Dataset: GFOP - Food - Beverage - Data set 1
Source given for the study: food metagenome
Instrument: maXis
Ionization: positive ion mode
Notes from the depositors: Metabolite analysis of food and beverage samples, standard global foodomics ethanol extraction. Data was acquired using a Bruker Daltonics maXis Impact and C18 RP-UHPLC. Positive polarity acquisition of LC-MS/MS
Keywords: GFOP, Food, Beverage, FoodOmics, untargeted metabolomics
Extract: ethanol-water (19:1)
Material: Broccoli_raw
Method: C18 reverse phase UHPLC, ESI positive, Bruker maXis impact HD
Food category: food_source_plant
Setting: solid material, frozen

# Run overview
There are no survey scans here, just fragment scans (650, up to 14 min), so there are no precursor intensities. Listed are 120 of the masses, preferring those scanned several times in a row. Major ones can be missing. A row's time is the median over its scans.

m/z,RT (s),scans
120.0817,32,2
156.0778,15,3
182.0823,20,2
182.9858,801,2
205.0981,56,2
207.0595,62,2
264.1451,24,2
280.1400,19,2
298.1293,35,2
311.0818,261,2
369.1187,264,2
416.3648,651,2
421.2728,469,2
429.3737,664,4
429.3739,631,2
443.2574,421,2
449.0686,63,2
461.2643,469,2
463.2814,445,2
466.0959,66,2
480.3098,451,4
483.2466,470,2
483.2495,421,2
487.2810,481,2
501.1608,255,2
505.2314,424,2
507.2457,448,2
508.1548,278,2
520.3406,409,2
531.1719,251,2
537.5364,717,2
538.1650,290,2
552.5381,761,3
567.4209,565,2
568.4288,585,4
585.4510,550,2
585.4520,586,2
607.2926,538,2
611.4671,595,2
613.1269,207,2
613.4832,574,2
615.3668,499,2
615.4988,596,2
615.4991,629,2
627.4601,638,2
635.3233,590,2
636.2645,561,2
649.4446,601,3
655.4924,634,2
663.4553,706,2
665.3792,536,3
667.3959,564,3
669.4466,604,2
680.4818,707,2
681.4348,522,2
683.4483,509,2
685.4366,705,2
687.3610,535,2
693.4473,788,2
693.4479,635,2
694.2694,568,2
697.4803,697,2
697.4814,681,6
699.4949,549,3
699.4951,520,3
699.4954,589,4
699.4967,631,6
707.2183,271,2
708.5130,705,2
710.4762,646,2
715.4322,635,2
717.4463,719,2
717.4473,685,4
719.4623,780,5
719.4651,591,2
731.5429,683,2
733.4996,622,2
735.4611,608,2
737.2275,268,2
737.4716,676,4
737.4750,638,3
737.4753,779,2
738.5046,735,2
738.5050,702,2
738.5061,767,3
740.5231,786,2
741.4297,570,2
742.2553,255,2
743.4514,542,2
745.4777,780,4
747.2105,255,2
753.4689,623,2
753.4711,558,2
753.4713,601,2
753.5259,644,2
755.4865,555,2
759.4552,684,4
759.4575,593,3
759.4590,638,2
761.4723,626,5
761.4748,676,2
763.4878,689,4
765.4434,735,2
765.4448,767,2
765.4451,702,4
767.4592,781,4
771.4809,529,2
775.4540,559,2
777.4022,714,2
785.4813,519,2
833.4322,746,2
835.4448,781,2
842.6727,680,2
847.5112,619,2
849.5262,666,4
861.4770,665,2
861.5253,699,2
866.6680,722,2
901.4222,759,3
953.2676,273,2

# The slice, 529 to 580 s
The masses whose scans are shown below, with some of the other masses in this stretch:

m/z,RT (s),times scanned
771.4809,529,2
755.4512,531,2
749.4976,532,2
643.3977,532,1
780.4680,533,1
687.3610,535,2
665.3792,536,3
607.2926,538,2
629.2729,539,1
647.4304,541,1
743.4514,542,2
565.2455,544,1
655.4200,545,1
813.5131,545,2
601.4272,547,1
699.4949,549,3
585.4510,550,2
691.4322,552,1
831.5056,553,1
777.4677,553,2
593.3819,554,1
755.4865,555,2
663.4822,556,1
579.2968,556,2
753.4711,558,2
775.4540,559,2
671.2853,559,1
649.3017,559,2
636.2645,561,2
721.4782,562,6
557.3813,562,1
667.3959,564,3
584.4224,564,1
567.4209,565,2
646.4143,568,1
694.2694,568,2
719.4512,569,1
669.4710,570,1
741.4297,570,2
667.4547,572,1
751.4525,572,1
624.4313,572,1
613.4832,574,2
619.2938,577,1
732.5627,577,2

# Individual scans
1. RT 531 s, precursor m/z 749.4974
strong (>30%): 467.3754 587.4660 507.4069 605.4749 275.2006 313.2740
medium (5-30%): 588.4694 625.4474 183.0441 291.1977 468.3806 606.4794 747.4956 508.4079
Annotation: Unassigned.

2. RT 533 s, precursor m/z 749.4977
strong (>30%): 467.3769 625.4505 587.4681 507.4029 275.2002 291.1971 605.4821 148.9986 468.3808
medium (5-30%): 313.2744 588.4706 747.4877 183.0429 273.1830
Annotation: Unassigned.

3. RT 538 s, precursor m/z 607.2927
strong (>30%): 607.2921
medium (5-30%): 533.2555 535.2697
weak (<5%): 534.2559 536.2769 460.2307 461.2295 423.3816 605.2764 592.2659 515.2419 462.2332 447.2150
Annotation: Tentative composition C36H39N4O5+. This ion alone may not settle the call.
Peak assignments:
- 607.2921 C36H39N4O5+ (precursor)
- 536.2769 C35H38NO4+ (CHN3O lost)
- 535.2697 C33H35N4O3+ (C3H4O2 lost)
- 533.2555 C33H33N4O3+ (C3H6O2 lost)
- 461.2295 C31H29N2O2+ (C5H10N2O3 lost)
- 460.2307 C32H30NO2+ (C4H9N3O3 lost)

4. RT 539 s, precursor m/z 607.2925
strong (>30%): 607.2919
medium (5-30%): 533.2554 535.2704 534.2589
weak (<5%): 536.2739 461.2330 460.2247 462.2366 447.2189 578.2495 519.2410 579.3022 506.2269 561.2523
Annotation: Tentative composition C36H39N4O5+. This ion alone may not settle the call.
Peak assignments:
- 607.2919 C36H39N4O5+ (precursor)
- 579.3022 C35H39N4O4+ (CO lost)
- 561.2523 C34H33N4O4+ (C2H6O lost)
- 535.2704 C33H35N4O3+ (C3H4O2 lost)
- 533.2554 C33H33N4O3+ (C3H6O2 lost)
- 519.2410 C32H31N4O3+ (C4H8O2 lost)
- 506.2269 C35H28N3O+
- 462.2366 C27H32N3O4+ (C9H7NO lost)
- 460.2247 C27H30N3O4+ (C9H9NO lost)

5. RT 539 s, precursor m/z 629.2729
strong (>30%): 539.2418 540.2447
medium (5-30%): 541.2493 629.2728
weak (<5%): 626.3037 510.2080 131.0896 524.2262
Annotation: C36H38N4NaO5+; most likely C36H38N4O5 as [M+Na]+. No structure assigned.

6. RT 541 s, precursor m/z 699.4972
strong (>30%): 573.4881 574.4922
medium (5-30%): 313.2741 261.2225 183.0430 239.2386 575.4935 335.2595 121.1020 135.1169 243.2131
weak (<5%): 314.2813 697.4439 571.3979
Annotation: Tentatively CCC=CCC=CCC=CCCCCCCCC(=O)OC(COC(=O)CCCCCCCCCCCCCCC)COP(=O)(O)OCC or a related isomer (C39H71O8P, [M+H]+). Likely class: Glycerophospholipids.
Peak assignments:
- 335.2595 C21H35O3+
- 313.2741 C19H37O3+
- 261.2225 C18H29O+
- 243.2131 C18H27+
- 239.2386 C16H31O+
- 183.0430 C5H12O5P+
- 135.1169 C10H15+
- 121.1020 C9H13+

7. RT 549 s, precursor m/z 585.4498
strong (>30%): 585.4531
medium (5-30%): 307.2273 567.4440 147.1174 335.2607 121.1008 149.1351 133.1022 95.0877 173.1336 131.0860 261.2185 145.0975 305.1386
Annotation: Tentative composition C37H61O5+.
Peak assignments:
- 585.4531 C37H61O5+ (precursor)
- 567.4440 C37H59O4+ (H2O lost)
- 335.2607 C21H35O3+
- 307.2273 C19H31O3+
- 305.1386 C17H21O5+
- 173.1336 C13H17+
- 147.1174 C11H15+
- 133.1022 C10H13+
- 131.0860 C10H11+
- 121.1008 C9H13+

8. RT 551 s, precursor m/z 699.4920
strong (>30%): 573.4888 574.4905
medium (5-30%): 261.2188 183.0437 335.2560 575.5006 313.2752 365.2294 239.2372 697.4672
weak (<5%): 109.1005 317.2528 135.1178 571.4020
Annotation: Tentatively CCC=CCC=CCC=CCCCCCCCC(=O)OC(COC(=O)CCCCCCCCCCCCCCC)COP(=O)(O)OCC or a related isomer (C39H71O8P, [M+H]+). Likely class: Glycerophospholipids.
Peak assignments:
- 573.4888 C37H65O4+ (C2H7O4P lost)
- 313.2752 C19H37O3+
- 239.2372 C16H31O+
- 109.1005 C8H13+

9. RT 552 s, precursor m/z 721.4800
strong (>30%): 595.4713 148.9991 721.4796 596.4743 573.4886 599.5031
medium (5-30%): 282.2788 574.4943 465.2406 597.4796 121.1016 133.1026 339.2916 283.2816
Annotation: C39H71NaO8P+; most likely C39H71O8P as [M+Na]+. No structure assigned. Likely class: Glycerophospholipids.
Peak assignments:
- 721.4796 C39H71NaO8P+ (precursor)
- 599.5031 C37H68NaO4+ (C2H3O4P lost)
- 465.2406 C23H39NaO6P+
- 133.1026 C10H13+
- 121.1016 C9H13+

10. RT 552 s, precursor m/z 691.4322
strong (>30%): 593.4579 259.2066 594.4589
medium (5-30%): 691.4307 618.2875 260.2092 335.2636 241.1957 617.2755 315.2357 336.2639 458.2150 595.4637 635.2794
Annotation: Probably PA 36:7, C39H63O8P, as [M+H]+.

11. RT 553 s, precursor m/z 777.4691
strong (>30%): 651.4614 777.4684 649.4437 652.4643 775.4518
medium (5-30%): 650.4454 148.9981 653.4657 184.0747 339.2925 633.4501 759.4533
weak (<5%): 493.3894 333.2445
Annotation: Tentative composition C41H71NaO10P+. This ion alone may not settle the call.

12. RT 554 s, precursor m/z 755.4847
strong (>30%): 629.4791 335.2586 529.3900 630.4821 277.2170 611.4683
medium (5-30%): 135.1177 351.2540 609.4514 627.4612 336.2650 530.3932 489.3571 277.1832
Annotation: Small ions: 135.1177 C10H15+.

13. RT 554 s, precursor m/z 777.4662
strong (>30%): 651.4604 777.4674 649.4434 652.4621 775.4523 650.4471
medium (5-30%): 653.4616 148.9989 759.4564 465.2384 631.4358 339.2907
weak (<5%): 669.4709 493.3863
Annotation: Tentative composition C41H71NaO10P+. This ion alone may not settle the call.

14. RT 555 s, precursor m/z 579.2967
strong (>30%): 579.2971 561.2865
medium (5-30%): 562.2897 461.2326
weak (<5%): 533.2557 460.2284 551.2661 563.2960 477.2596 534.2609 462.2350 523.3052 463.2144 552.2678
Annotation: Precursor loses H2O to 561.2865, C2H6O to 533.2557. Formula candidates: C29H43N2O10+, score 0.08.

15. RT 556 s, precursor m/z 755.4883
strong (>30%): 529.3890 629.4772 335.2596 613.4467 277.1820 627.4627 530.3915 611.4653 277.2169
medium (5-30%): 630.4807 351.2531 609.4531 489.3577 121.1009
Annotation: Formula candidates: C41H72O10P+, score 0.20; C48H67O7+, score 0.12.

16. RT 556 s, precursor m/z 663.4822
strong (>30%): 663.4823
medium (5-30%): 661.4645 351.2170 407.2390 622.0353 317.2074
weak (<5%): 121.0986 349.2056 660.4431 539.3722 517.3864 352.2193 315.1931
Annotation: C37H68NaO8+; most likely C37H68O8 as [M+Na]+. No structure assigned. This scan alone may not settle the call.
Peak assignments:
- 663.4823 C37H68NaO8+ (precursor)
- 517.3864 C30H54NaO5+ (C7H14O3 lost)
- 407.2390 C21H36NaO6+
- 349.2056 C20H29O5+
- 317.2074 C18H30NaO3+
- 315.1931 C18H28NaO3+

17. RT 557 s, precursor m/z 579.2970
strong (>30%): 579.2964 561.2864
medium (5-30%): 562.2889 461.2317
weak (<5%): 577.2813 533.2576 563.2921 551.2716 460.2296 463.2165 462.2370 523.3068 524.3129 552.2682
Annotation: Precursor loses H2O to 561.2864, C2H6O to 533.2576. Formula candidates: C29H43N2O10+, score 0.16; C33H40N4NaO4+, score 0.10.

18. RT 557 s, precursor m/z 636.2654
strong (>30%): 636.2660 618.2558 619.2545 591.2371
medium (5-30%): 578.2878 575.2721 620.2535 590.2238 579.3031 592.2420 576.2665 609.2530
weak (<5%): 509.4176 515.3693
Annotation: Precursor loses H2O to 618.2558, C2H6O to 590.2238. Formula candidates: C33H41F3NO6S+, score 0.65; C38H38NO8+, score 0.32. If C33H41F3NO6S+: fragment formulas: 618.2558 C33H39F3NO5S+, 609.2530 C32H40F3O6S+, 591.2371 C32H38F3O5S+, 590.2238 C31H35F3NO5S+.

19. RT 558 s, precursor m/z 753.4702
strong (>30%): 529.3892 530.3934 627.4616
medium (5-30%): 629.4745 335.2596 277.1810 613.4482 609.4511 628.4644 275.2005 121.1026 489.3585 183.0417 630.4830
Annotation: Small ions: 121.1026 C9H13+. Formula candidates: C41H70O10P+, score 0.20.

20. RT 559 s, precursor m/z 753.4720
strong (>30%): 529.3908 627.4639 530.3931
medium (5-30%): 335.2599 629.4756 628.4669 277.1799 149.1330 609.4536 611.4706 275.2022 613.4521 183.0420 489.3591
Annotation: Unknown.

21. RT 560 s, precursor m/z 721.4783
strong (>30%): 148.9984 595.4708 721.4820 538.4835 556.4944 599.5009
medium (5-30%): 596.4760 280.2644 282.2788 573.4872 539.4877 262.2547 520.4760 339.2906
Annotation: C39H71NaO8P+; most likely C39H71O8P as [M+Na]+. No structure assigned. Likely class: Glycerophospholipids. This scan alone may not settle the call.
Peak assignments:
- 721.4820 C39H71NaO8P+ (precursor)
- 148.9984 C2H7NaO4P+

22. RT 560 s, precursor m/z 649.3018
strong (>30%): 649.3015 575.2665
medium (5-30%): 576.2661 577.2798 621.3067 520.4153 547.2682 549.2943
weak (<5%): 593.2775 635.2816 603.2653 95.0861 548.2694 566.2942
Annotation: Precursor loses CO to 621.3067. Small ions: 95.0861 C7H11+.

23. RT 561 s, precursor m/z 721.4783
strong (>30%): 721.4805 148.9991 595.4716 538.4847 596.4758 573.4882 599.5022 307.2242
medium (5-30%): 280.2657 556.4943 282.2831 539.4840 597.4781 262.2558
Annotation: C39H71NaO8P+; most likely C39H71O8P as [M+Na]+. No structure assigned. Likely class: Glycerophospholipids. This scan alone may not settle the call.
Peak assignments:
- 721.4805 C39H71NaO8P+ (precursor)
- 599.5022 C37H68NaO4+ (C2H3O4P lost)
- 307.2242 C17H32NaO3+

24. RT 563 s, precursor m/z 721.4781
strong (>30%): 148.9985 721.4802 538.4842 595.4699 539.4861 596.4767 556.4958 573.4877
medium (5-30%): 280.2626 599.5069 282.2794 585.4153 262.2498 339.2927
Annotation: Ion formula C39H71NaO8P+; adduct and structure open. This ion alone may not settle the call.
Peak assignments:
- 721.4802 C39H71NaO8P+ (precursor)
- 599.5069 C37H68NaO4+ (C2H3O4P lost)
- 339.2927 C21H39O3+
- 148.9985 C2H7NaO4P+

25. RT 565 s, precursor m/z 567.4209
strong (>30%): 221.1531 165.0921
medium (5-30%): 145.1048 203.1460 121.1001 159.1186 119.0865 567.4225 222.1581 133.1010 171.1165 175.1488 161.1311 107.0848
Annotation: C40H55O2+; most likely C40H54O2 as [M+H]+. No structure assigned. Likely class: Prenol lipids.
Peak assignments:
- 567.4225 C40H55O2+ (precursor)
- 221.1531 C14H21O2+
- 203.1460 C14H19O+
- 175.1488 C13H19+
- 171.1165 C13H15+
- 165.0921 C10H13O2+
- 159.1186 C12H15+
- 133.1010 C10H13+
- 119.0865 C9H11+
- 107.0848 C8H11+
Structure candidates for C40H54O2 [M+H]+, most likely first:
- Diatoxanthin, CC(C#CC1=C(C)CC(O)CC1(C)C)=CC=CC(C)=CC=CC=C(C)C=CC=C(C)C=CC1=C(C)CC(O)CC1(C)C 0.07
- CC(C#CC1=C(C)CCCC1(C)C)=CC=CC(C)=CC=CC=C(C)C=CC=C(C)C=CC12OC(CC1(C)C)CC2(C)O (in silico) 0.03
- something else 0.90

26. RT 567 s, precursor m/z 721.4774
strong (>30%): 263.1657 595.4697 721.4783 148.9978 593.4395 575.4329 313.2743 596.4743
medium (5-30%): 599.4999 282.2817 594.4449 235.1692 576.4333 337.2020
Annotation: C39H71NaO8P+; most likely C39H71O8P as [M+Na]+. No structure assigned. Likely class: Glycerophospholipids. This scan alone may not settle the call.
Peak assignments:
- 721.4783 C39H71NaO8P+ (precursor)
- 313.2743 C19H37O3+
- 148.9978 C2H7NaO4P+

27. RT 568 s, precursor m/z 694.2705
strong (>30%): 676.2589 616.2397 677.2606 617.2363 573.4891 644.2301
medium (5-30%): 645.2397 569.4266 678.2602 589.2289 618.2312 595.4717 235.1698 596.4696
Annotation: Precursor loses H2O to 676.2589. Formula candidates: C40H40NO10+, score 0.23.

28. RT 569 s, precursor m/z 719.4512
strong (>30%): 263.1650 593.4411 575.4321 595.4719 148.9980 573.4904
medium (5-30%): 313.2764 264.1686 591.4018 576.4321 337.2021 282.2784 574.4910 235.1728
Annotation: Tentative composition C39H68KO9+. This ion alone may not settle the call.
Peak assignments:
- 575.4321 C35H59O6+ (C4H9KO3 lost)
- 573.4904 C37H65O4+ (C2H3KO5 lost)
- 337.2021 C19H29O5+
- 313.2764 C19H37O3+
- 263.1650 C16H23O3+
- 235.1728 C15H23O2+

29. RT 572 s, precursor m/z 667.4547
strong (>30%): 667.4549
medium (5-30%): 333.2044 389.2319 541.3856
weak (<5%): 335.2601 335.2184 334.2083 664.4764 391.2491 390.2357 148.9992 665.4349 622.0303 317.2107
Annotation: C39H64NaO7+; most likely C39H64O7 as [M+Na]+. No structure assigned. This scan alone may not settle the call.
Peak assignments:
- 667.4549 C39H64NaO7+ (precursor)
- 541.3856 C32H54NaO5+ (C7H10O2 lost)
- 335.2184 C18H32NaO4+
Structure candidates for C39H64O7 [M+Na]+, most likely first:
- DG(9D3/9D3/0:0), CCCc1oc(CCCCCCCCC(=O)OCC(CO)OC(=O)CCCCCCCCc2oc(CCC)c(C)c2C)c(C)c1C 0.35
- CCCCCCc1ccc(CCCCCCCC(=O)OCC(O)COC(=O)CCCCCCCc2ccc(CCCCCC)o2)o1 0.03
- something else 0.62

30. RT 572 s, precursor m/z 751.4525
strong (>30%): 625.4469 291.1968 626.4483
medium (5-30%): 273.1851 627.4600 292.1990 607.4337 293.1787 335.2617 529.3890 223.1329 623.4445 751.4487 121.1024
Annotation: Small ions: 121.1024 C9H13+. Formula candidates: C41H68O10P+, score 0.12.

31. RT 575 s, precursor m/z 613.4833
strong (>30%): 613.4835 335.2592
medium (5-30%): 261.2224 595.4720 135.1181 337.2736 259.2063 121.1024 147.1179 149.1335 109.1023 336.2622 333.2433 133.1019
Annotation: C39H65O5+; most likely C39H64O5 as [M+H]+. No structure assigned. Likely class: Glycerolipids.
Peak assignments:
- 613.4835 C39H65O5+ (precursor)
- 595.4720 C39H63O4+ (H2O lost)
- 337.2736 C21H37O3+
- 335.2592 C21H35O3+
- 333.2433 C21H33O3+
- 261.2224 C18H29O+
- 259.2063 C18H27O+
- 149.1335 C11H17+
- 147.1179 C11H15+
- 135.1181 C10H15+
- 133.1019 C10H13+
- 121.1024 C9H13+
- 109.1023 C8H13+

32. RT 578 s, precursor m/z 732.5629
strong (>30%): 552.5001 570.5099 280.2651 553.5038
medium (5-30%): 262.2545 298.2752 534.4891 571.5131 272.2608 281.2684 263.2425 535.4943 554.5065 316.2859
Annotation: C40H78NO10+; most likely C40H77NO10 as [M+H]+. No structure assigned. Likely class: Sphingolipids.
Peak assignments:
- 570.5099 C34H68NO5+ (C6H10O5 lost)
- 552.5001 C34H66NO4+ (C6H12O6 lost)
- 534.4891 C34H64NO3+ (C6H14O7 lost)
- 316.2859 C18H38NO3+
- 298.2752 C18H36NO2+
- 280.2651 C18H34NO+
- 272.2608 C16H34NO2+
- 262.2545 C18H32N+

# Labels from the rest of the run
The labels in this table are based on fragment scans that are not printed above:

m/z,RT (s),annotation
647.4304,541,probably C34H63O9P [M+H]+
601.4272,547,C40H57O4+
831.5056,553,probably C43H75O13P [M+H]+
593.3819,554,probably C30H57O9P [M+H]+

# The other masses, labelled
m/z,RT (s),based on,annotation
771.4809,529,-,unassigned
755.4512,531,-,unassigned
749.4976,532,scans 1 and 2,unassigned
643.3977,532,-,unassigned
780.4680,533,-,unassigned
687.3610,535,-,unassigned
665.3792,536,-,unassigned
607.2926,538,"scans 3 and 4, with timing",probably [M+H]+ of the molecule that gives 629.2729 (C36H38N4O5)
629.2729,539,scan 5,probably C36H38N4O5 [M+Na]+
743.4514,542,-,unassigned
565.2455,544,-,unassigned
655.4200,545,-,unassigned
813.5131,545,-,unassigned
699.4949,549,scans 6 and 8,"tentatively CCC=CCC=CCC=CCCCCCCCC(=O)OC(COC(=O)CCCCCCCCCCCCCCC)COP(=O)(O)OCC or an isomer, C39H71O8P [M+H]+"
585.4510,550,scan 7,tentatively C37H61O5+
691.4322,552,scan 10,"likely PA 36:7, C39H63O8P [M+H]+"
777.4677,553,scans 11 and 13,tentatively C41H71NaO10P+
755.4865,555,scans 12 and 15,unassigned
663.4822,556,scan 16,probably C37H68O8 [M+Na]+
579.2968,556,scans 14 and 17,unassigned
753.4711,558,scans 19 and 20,unassigned
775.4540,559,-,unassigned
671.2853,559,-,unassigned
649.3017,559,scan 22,unassigned
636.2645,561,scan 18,unassigned
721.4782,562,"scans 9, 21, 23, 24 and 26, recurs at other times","probably C39H71O8P [M+Na]+ (perhaps background, or a peak's tail)"
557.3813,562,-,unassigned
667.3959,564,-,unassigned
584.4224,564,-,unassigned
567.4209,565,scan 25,probably C40H54O2 [M+H]+
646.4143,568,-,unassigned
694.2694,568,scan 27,unassigned
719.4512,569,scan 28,tentatively C39H68KO9+
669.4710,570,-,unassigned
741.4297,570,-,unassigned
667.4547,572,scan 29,probably C39H64O7 [M+Na]+
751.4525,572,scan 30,unassigned
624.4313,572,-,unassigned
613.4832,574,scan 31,probably C39H64O5 [M+H]+
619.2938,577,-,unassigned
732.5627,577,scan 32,probably C40H77NO10 [M+H]+

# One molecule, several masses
- At 539 s, 2 masses probably come from one molecule, C36H38N4O5: 629.2729 [M+Na]+ and 607.2926 [M+H]+.